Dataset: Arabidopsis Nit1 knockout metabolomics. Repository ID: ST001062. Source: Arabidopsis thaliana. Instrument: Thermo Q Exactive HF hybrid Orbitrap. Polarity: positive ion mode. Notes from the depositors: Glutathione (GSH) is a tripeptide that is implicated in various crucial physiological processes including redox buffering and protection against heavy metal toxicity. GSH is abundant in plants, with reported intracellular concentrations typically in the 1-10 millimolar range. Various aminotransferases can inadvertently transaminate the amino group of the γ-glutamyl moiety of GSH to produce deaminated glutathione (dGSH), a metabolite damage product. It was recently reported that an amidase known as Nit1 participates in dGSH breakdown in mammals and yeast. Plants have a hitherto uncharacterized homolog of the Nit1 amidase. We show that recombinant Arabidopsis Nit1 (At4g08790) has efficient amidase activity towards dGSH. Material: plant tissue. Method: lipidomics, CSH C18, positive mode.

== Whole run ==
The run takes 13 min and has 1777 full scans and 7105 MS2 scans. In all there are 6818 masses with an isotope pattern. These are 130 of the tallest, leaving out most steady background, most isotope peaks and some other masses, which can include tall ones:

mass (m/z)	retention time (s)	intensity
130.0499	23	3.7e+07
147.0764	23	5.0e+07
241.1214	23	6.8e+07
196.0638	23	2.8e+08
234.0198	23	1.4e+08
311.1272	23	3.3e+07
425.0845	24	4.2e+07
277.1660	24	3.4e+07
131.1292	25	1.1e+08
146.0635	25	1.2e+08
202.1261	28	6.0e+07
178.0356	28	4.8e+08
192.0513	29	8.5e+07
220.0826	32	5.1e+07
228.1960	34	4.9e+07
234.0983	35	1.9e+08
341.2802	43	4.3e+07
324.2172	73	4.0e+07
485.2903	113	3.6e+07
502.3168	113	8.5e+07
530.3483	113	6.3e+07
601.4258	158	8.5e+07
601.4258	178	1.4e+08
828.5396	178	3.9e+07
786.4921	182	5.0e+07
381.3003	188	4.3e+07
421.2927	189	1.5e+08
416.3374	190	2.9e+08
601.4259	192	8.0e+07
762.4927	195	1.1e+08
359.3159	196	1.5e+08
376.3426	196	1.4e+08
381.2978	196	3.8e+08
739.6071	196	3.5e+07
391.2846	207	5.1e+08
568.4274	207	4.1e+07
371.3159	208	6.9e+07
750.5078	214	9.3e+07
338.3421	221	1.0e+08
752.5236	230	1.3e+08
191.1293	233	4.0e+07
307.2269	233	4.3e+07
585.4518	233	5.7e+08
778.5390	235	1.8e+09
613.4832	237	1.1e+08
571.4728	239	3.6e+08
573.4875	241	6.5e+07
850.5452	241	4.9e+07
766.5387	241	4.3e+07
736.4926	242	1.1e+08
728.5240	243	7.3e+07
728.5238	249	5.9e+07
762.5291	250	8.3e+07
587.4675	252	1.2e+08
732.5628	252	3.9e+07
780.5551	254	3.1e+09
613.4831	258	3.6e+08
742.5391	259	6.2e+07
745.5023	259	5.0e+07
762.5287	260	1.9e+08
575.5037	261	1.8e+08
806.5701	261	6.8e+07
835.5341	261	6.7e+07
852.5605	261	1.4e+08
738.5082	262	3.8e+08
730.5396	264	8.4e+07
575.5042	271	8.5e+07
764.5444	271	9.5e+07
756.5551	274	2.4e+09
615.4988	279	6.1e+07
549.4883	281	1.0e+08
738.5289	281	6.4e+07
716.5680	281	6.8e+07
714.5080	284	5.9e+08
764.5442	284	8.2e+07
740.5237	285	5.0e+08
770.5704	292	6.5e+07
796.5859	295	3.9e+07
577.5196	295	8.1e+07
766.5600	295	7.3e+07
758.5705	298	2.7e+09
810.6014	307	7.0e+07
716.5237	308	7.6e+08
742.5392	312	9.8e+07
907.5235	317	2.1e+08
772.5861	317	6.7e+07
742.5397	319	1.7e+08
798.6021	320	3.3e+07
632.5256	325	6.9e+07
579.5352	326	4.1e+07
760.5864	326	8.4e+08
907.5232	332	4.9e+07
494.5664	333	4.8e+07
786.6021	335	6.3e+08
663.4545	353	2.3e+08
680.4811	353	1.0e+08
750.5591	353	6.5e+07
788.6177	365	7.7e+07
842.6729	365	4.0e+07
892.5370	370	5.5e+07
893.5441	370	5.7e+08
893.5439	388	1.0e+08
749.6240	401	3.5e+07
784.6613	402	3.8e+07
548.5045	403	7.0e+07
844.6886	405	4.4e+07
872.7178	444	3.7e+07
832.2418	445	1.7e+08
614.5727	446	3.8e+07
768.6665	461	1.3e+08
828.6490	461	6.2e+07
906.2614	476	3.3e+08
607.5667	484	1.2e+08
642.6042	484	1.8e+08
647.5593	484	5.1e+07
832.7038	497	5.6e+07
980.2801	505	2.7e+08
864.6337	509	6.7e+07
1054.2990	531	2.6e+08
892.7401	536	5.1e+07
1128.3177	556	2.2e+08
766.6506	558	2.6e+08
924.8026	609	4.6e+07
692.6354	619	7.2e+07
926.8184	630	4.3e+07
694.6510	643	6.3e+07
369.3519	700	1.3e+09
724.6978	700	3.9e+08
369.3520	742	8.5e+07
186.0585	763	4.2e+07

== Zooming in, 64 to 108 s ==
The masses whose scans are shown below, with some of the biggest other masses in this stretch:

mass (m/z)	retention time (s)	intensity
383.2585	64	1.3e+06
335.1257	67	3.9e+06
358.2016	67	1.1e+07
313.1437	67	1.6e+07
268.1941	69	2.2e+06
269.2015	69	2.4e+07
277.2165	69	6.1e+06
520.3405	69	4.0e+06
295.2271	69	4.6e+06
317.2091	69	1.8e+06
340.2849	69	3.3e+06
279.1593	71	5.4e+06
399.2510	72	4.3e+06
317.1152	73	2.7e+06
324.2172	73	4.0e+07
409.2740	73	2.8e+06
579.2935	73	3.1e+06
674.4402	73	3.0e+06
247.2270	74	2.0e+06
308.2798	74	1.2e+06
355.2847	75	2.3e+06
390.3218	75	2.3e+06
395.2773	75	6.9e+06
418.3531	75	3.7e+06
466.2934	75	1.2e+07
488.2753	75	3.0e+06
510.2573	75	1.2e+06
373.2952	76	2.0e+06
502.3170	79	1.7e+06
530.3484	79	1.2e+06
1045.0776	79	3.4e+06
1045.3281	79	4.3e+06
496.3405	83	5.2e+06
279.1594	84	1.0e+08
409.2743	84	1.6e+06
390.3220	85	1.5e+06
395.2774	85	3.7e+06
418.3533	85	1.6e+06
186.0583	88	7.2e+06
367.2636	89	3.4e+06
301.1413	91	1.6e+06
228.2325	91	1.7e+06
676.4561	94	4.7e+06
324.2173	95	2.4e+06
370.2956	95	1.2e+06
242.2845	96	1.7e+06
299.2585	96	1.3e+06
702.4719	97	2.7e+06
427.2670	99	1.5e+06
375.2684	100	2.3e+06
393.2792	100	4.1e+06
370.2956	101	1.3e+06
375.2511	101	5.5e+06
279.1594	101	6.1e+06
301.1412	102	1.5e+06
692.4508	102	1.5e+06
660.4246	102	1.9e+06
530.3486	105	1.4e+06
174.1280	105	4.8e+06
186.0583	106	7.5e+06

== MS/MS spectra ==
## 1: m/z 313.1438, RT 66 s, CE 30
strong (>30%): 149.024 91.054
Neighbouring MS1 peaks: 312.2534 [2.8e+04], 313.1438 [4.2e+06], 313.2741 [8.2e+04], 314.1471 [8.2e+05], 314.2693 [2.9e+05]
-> [M+H]+ of C19H20O4: Benzyl butyl phthalate, CCCCOC(=O)c1ccccc1C(=O)OCc1ccccc1, or an isomer much like it. (p = 0.97). Class: Benzene and substituted derivatives.
Fragment ions: 149.024 C8H5O3+; 91.054 C7H7+

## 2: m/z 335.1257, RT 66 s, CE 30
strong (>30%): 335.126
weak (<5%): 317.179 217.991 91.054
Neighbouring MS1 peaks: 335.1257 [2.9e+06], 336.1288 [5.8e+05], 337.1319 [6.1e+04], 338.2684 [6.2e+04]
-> Comes out with scan 1, and together they fit one molecule, C19H20O4, as [M+H]+ there and [M+Na]+ here. The ion is then C19H20NaO4+.
Ranked candidates for C19H20O4 [M+Na]+: Benzyl butyl phthalate, CCCCOC(=O)c1ccccc1C(=O)OCc1ccccc1 (0.32); other (0.68)
Fragment ions: 335.126 precursor; 91.054 C7H7+

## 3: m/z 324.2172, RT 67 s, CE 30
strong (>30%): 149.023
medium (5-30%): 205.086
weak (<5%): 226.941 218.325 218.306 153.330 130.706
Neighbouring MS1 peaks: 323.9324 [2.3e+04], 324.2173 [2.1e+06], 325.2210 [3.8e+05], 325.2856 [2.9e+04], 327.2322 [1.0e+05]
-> Composition C18H30NO4+; not identified further. (p = 0.92). Class: Benzene and substituted derivatives.
Fragment ions: 149.023 C8H5O3+

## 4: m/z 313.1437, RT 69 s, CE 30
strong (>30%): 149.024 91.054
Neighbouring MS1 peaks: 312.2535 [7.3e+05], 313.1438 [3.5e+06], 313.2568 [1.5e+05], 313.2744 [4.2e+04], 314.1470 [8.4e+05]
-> [M+H]+ of C19H20O4; probably Benzyl butyl phthalate, CCCCOC(=O)c1ccccc1C(=O)OCc1ccccc1 or a near isomer. (p = 0.84).
Fragment ions: 149.024 C8H5O3+; 91.054 C7H7+

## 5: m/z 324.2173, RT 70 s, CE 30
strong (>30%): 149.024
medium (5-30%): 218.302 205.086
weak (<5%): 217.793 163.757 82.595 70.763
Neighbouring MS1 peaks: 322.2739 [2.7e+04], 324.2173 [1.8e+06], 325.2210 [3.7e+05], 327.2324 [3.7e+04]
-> [M+NH4]+ of C18H26O4; a weak lead is 2-O-(3-methylbutyl) 1-O-pentyl benzene-1,2-dicarboxylate, CCCCCOC(=O)c1ccccc1C(=O)OCCC(C)C or something close to it. (p = 0.51). Class: Benzene and substituted derivatives.
Fragment ions: 149.024 C8H5O3+

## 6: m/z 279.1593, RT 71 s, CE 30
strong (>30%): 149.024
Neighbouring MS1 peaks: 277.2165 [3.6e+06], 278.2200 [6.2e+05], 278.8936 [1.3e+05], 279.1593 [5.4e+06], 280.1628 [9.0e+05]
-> C16H23O4+; most likely C16H22O4 as [M+H]+. No structure assigned. (p = 0.72). Class: Benzene and substituted derivatives.
Ranked candidates for C16H22O4 [M+H]+: Dibutyl phthalate, CCCCOC(=O)c1ccccc1C(=O)OCCCC (0.38); Octyl hydrogen phthalate, CCCCCCCCOC(=O)c1ccccc1C(=O)O (0.03); Diisobutyl phthalate, CC(C)COC(=O)c1ccccc1C(=O)OCC(C)C (0.03); other (0.56)
Fragment ions: 149.024 C8H5O3+

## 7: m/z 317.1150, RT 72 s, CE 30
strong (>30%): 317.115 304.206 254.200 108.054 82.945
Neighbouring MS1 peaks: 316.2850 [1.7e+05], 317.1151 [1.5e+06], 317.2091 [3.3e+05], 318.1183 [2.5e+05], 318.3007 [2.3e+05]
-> Composition C16H22KO4+; not identified further. Another ion of the same compound would help confirm this.

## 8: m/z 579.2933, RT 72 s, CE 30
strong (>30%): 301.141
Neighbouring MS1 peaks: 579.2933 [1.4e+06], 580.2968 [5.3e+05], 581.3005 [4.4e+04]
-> Composition C32H44NaO8+; not identified further. This scan alone may not settle the call. (p = 0.92).
Fragment ions: 301.141 C16H22NaO4+

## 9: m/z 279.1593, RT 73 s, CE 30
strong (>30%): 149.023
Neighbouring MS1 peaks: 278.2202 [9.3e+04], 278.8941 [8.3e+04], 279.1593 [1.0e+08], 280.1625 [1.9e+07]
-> [M+H]+ of C16H22O4; a weak lead is Dibutyl phthalate, CCCCOC(=O)c1ccccc1C(=O)OCCCC or something close to it. (p = 0.53). Class: Benzene and substituted derivatives.
Ranked candidates for C16H22O4 [M+H]+: Dibutyl phthalate, CCCCOC(=O)c1ccccc1C(=O)OCCCC (0.44); Diisobutyl phthalate, CC(C)COC(=O)c1ccccc1C(=O)OCC(C)C (0.05); Octyl hydrogen phthalate, CCCCCCCCOC(=O)c1ccccc1C(=O)O (0.05); other (0.46)
Fragment ions: 149.023 C8H5O3+

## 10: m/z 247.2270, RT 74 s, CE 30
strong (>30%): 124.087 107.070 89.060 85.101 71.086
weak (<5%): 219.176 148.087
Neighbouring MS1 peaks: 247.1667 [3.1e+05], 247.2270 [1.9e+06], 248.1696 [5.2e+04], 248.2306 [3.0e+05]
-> Composition C14H31O3+; not identified further. (p = 1.00). Class: Organooxygen compounds.
Fragment ions: 107.070 C4H11O3+; 85.101 C6H13+; 71.086 C5H11+

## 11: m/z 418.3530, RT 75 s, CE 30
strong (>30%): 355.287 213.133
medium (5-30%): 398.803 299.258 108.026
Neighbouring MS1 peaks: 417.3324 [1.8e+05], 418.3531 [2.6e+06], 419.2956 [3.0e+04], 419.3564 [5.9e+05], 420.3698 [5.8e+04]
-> Tentative composition C23H48NO5+. This scan alone may not settle the call. Much of the strong signal is not assigned to this ion.

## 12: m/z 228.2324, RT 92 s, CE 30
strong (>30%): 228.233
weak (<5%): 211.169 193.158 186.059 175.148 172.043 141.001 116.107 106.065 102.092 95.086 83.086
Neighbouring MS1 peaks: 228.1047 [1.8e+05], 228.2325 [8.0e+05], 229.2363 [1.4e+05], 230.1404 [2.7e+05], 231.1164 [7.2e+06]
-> C14H30NO+; most likely C14H29NO as [M+H]+. No structure assigned.

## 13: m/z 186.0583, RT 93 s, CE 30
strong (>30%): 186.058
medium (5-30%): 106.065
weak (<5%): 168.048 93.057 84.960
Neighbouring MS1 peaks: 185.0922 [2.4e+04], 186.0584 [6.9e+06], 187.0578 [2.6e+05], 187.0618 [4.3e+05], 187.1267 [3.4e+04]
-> Tentative composition C8H12NO2S+. This spectrum alone may not be enough to confirm it. (p = 0.71).
Fragment ions: 186.058 precursor; 168.048 C8H10NOS+ loss of H2O; 106.065 C7H8N+ loss of CH4O2S; 93.057 C6H7N+•

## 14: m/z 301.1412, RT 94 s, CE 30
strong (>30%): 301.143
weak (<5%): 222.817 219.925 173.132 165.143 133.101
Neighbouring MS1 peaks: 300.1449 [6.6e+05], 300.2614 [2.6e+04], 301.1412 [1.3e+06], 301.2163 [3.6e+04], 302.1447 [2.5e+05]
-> [M+Na]+ of C16H22O4; a weak lead is Dibutyl phthalate, CCCCOC(=O)c1ccccc1C(=O)OCCCC or something close to it. (p = 0.54). Class: Benzene and substituted derivatives. Another ion of the same compound would help confirm this.
Fragment ions: 301.143 precursor; 173.132 C13H17+; 133.101 C10H13+

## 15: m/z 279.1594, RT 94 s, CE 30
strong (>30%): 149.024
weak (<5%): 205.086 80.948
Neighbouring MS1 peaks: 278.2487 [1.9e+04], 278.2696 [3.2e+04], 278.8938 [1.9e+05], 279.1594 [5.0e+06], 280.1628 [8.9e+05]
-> [M+H]+ of C16H22O4; a weak lead is Dibutyl phthalate, CCCCOC(=O)c1ccccc1C(=O)OCCCC or something close to it. (p = 0.57). Class: Benzene and substituted derivatives.
Ranked candidates for C16H22O4 [M+H]+: Dibutyl phthalate, CCCCOC(=O)c1ccccc1C(=O)OCCCC (0.38); Diisobutyl phthalate, CC(C)COC(=O)c1ccccc1C(=O)OCC(C)C (0.04); Octyl hydrogen phthalate, CCCCCCCCOC(=O)c1ccccc1C(=O)O (0.03); other (0.55)
Fragment ions: 149.024 C8H5O3+

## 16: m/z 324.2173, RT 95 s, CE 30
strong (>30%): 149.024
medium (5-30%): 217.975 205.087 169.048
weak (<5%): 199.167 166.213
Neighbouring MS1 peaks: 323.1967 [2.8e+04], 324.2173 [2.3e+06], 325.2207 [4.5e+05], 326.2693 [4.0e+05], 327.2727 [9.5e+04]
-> C18H30NO4+; most likely C18H26O4 as [M+NH4]+. No structure assigned. (p = 0.82). Class: Benzene and substituted derivatives.
Ranked candidates for C18H26O4 [M+NH4]+: 1-O-butyl 2-O-hexyl benzene-1,2-dicarboxylate, CCCCCCOC(=O)c1ccccc1C(=O)OCCCC (0.12); other (0.88)
Fragment ions: 149.024 C8H5O3+

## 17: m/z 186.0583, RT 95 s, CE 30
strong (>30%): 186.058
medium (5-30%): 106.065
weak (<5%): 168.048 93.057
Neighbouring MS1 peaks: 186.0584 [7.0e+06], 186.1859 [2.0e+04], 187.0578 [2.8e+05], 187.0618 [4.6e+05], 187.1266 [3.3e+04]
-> Tentative composition C8H12NO2S+. This spectrum alone may not be enough to confirm it. (p = 0.77).
Fragment ions: 186.058 precursor; 168.048 C8H10NOS+ loss of H2O; 106.065 C7H8N+ loss of CH4O2S; 93.057 C6H7N+•

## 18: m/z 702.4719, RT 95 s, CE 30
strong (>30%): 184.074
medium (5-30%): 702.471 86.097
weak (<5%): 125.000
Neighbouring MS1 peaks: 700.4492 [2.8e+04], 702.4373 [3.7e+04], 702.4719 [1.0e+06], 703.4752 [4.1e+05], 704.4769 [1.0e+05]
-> Tentative composition C37H69NO9P+.
Fragment ions: 702.471 precursor; 184.074 C5H15NO4P+; 86.097 C5H12N+

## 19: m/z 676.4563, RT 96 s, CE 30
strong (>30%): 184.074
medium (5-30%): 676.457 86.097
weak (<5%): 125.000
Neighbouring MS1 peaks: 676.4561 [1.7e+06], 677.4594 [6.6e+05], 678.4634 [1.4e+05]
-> Tentative composition C35H67NO9P+.
Fragment ions: 676.457 precursor; 184.074 C5H15NO4P+; 125.000 C2H6O4P+; 86.097 C5H12N+

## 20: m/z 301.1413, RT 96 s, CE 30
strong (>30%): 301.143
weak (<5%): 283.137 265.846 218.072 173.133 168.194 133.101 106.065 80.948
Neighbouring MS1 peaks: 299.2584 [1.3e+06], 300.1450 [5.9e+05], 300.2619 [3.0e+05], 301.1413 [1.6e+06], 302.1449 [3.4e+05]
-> Composition C16H22NaO4+; not identified further. Another ion of the same compound would help confirm this.

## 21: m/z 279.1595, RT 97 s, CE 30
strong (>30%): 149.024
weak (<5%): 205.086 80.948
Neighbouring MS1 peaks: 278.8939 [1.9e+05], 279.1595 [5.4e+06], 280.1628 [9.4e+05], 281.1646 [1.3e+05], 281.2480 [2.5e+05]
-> [M+H]+ of C16H22O4; a weak lead is Dibutyl phthalate, CCCCOC(=O)c1ccccc1C(=O)OCCCC or something close to it. (p = 0.57). Class: Benzene and substituted derivatives.
Ranked candidates for C16H22O4 [M+H]+: Dibutyl phthalate, CCCCOC(=O)c1ccccc1C(=O)OCCCC (0.38); Diisobutyl phthalate, CC(C)COC(=O)c1ccccc1C(=O)OCC(C)C (0.04); Octyl hydrogen phthalate, CCCCCCCCOC(=O)c1ccccc1C(=O)O (0.03); other (0.55)
Fragment ions: 149.024 C8H5O3+

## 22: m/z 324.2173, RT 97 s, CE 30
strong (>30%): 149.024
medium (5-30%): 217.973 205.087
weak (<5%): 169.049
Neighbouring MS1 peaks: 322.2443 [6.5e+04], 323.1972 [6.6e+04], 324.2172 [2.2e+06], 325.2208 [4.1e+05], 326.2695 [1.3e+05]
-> C18H30NO4+; most likely C18H26O4 as [M+NH4]+. No structure assigned. (p = 0.96).
Ranked candidates for C18H26O4 [M+NH4]+: 1-O-butyl 2-O-hexyl benzene-1,2-dicarboxylate, CCCCCCOC(=O)c1ccccc1C(=O)OCCCC (0.13); other (0.87)
Fragment ions: 149.024 C8H5O3+

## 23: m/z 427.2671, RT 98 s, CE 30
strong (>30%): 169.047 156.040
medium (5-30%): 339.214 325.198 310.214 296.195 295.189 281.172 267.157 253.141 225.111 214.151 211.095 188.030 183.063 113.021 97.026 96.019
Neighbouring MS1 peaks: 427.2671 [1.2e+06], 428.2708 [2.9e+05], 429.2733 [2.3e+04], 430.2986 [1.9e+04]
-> Tentative composition C21H40NaO7+. This scan alone may not settle the call. (p = 0.71).
Fragment ions: 339.214 C17H32NaO5+ loss of C4H8O2; 325.198 C16H30NaO5+; 295.189 C15H28NaO4+; 281.172 C14H26NaO4+; 267.157 C13H24NaO4+; 253.141 C12H22NaO4+; 225.111 C10H18NaO4+; 211.095 C9H16NaO4+; 183.063 C7H12NaO4+; 169.047 C6H10NaO4+; 113.021 C3H6NaO3+; 97.026 C3H6NaO2+

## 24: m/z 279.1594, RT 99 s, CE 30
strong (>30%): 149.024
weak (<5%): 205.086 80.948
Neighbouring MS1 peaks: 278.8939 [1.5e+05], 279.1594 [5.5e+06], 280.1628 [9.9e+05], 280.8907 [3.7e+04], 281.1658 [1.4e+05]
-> [M+H]+ of C16H22O4; a weak lead is Dibutyl phthalate, CCCCOC(=O)c1ccccc1C(=O)OCCCC or something close to it. (p = 0.57). Class: Benzene and substituted derivatives.
Ranked candidates for C16H22O4 [M+H]+: Dibutyl phthalate, CCCCOC(=O)c1ccccc1C(=O)OCCCC (0.44); Diisobutyl phthalate, CC(C)COC(=O)c1ccccc1C(=O)OCC(C)C (0.04); Octyl hydrogen phthalate, CCCCCCCCOC(=O)c1ccccc1C(=O)O (0.04); Butyl isobutyl phthalate, CCCCOC(=O)c1ccccc1C(=O)OCC(C)C (0.03); other (0.45)
Fragment ions: 149.024 C8H5O3+

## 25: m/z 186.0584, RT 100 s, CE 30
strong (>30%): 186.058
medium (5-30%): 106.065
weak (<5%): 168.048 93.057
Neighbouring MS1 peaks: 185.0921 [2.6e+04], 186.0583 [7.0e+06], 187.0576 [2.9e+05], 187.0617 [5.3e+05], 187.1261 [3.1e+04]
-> Tentative composition C8H12NO2S+. This spectrum alone may not be enough to confirm it. (p = 0.81).
Fragment ions: 186.058 precursor; 168.048 C8H10NOS+ loss of H2O; 106.065 C7H8N+ loss of CH4O2S; 93.057 C6H7N+•

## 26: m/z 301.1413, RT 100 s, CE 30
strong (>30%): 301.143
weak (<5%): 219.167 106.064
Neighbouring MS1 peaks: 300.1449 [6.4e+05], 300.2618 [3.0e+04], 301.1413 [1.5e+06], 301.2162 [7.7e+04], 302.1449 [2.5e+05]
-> Composition C16H22NaO4+; not identified further. This scan alone may not settle the call.

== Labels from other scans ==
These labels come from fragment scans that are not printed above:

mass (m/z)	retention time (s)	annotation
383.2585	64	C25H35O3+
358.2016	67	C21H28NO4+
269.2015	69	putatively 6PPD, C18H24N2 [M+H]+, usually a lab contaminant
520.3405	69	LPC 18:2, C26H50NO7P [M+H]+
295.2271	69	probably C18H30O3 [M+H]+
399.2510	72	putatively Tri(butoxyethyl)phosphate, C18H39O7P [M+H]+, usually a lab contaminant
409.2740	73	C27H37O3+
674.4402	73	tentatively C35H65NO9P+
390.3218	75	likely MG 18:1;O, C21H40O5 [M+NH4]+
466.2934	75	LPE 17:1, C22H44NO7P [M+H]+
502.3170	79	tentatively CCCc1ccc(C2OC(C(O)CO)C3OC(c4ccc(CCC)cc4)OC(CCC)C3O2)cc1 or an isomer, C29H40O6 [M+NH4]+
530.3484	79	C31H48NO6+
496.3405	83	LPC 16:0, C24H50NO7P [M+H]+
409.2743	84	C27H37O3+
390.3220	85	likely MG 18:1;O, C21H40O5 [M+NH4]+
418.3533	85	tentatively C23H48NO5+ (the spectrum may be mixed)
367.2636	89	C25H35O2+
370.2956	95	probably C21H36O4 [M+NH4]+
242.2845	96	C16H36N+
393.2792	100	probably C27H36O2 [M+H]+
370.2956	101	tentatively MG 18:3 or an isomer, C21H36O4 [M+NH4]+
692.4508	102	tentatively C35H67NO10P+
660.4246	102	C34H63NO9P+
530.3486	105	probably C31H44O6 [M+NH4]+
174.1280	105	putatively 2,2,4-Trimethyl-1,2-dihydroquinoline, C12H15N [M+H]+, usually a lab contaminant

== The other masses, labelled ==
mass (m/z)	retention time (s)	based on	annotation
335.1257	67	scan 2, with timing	probably [M+Na]+ of the molecule that gives 313.1437 (Benzyl butyl phthalate or an isomer), usually a lab contaminant
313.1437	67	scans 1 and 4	Benzyl butyl phthalate or an isomer, C19H20O4 [M+H]+, usually a lab contaminant
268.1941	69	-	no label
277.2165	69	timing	probably [M+H-H2O]+ of the molecule that gives 295.2271 (C18H30O3)
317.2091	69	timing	probably [M+Na]+ of the molecule that gives 295.2271 (C18H30O3)
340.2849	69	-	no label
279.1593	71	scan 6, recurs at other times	probably C16H22O4 [M+H]+ (perhaps background, or a peak's tail)
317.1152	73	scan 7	probably C16H22KO4+
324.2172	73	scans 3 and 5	tentatively 2-O-(3-methylbutyl) 1-O-pentyl benzene-1,2-dicarboxylate or an isomer, C18H26O4 [M+NH4]+, usually a lab contaminant
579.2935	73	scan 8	probably C32H44NaO8+
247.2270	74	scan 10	C14H31O3+
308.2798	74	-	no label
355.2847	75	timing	probably [M+H-H2O]+ of the molecule that gives 390.3218 (likely MG 18:1;O)
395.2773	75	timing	probably [M+Na]+ of the molecule that gives 390.3218 (likely MG 18:1;O)
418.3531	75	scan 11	tentatively C23H48NO5+ (the spectrum may be mixed)
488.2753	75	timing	probably [M+Na]+ of the molecule that gives 466.2934 (LPE 17:1)
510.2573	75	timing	probably [M+2Na-H]+ of the molecule that gives 466.2934 (LPE 17:1)
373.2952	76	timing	probably [M+H]+ of the molecule that gives 390.3218 (likely MG 18:1;O)
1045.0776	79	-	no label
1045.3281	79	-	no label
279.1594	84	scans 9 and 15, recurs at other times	tentatively Dibutyl phthalate or an isomer, C16H22O4 [M+H]+, usually a lab contaminant (perhaps background, or a peak's tail)
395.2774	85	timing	probably [M+Na]+ of the molecule that gives 390.3220 (likely MG 18:1;O)
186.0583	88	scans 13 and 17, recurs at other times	tentatively C8H12NO2S+ (perhaps background, or a peak's tail)
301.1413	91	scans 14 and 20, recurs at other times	tentatively Dibutyl phthalate or an isomer, C16H22O4 [M+Na]+, usually a lab contaminant (perhaps background, or a peak's tail)
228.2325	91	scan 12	probably C14H29NO [M+H]+
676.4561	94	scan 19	tentatively C35H67NO9P+
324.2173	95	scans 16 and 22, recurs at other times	probably C18H26O4 [M+NH4]+ (perhaps background, or a peak's tail)
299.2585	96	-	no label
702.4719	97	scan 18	tentatively C37H69NO9P+
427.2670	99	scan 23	tentatively C21H40NaO7+
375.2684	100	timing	probably [M+H-H2O]+ of the molecule that gives 393.2792 (C27H36O2)
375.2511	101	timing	probably [M+Na]+ of the molecule that gives 370.2956 (tentatively MG 18:3 or an isomer)
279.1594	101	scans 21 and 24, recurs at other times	tentatively Dibutyl phthalate or an isomer, C16H22O4 [M+H]+, usually a lab contaminant (perhaps background, or a peak's tail)
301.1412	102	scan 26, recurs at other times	probably C16H22NaO4+ (perhaps background, or a peak's tail)
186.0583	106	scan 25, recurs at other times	tentatively C8H12NO2S+ (perhaps background, or a peak's tail)

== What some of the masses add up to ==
- At 67 s, 2 masses probably come from one molecule, Benzyl butyl phthalate or an isomer (C19H20O4), usually a lab contaminant: 313.1437 [M+H]+ and 335.1257 [M+Na]+.
- At 69 s, 3 masses probably come from one molecule, C18H30O3: 295.2271 [M+H]+, 317.2091 [M+Na]+ and 277.2165 [M+H-H2O]+.
- At 75 s, 3 masses probably come from one molecule, LPE 17:1 (C22H44NO7P): 466.2934 [M+H]+, 488.2753 [M+Na]+ and 510.2573 [M+2Na-H]+.
- At 75 s, 4 masses probably come from one molecule, likely MG 18:1;O (C21H40O5): 390.3218 [M+NH4]+, 373.2952 [M+H]+, 395.2773 [M+Na]+ and 355.2847 [M+H-H2O]+.
- At 85 s, 2 masses probably come from one molecule, likely MG 18:1;O (C21H40O5): 390.3220 [M+NH4]+ and 395.2774 [M+Na]+.
- At 100 s, 2 masses probably come from one molecule, C27H36O2: 393.2792 [M+H]+ and 375.2684 [M+H-H2O]+.
- At 101 s, 2 masses probably come from one molecule, tentatively MG 18:3 or an isomer (C21H36O4): 370.2956 [M+NH4]+ and 375.2511 [M+Na]+.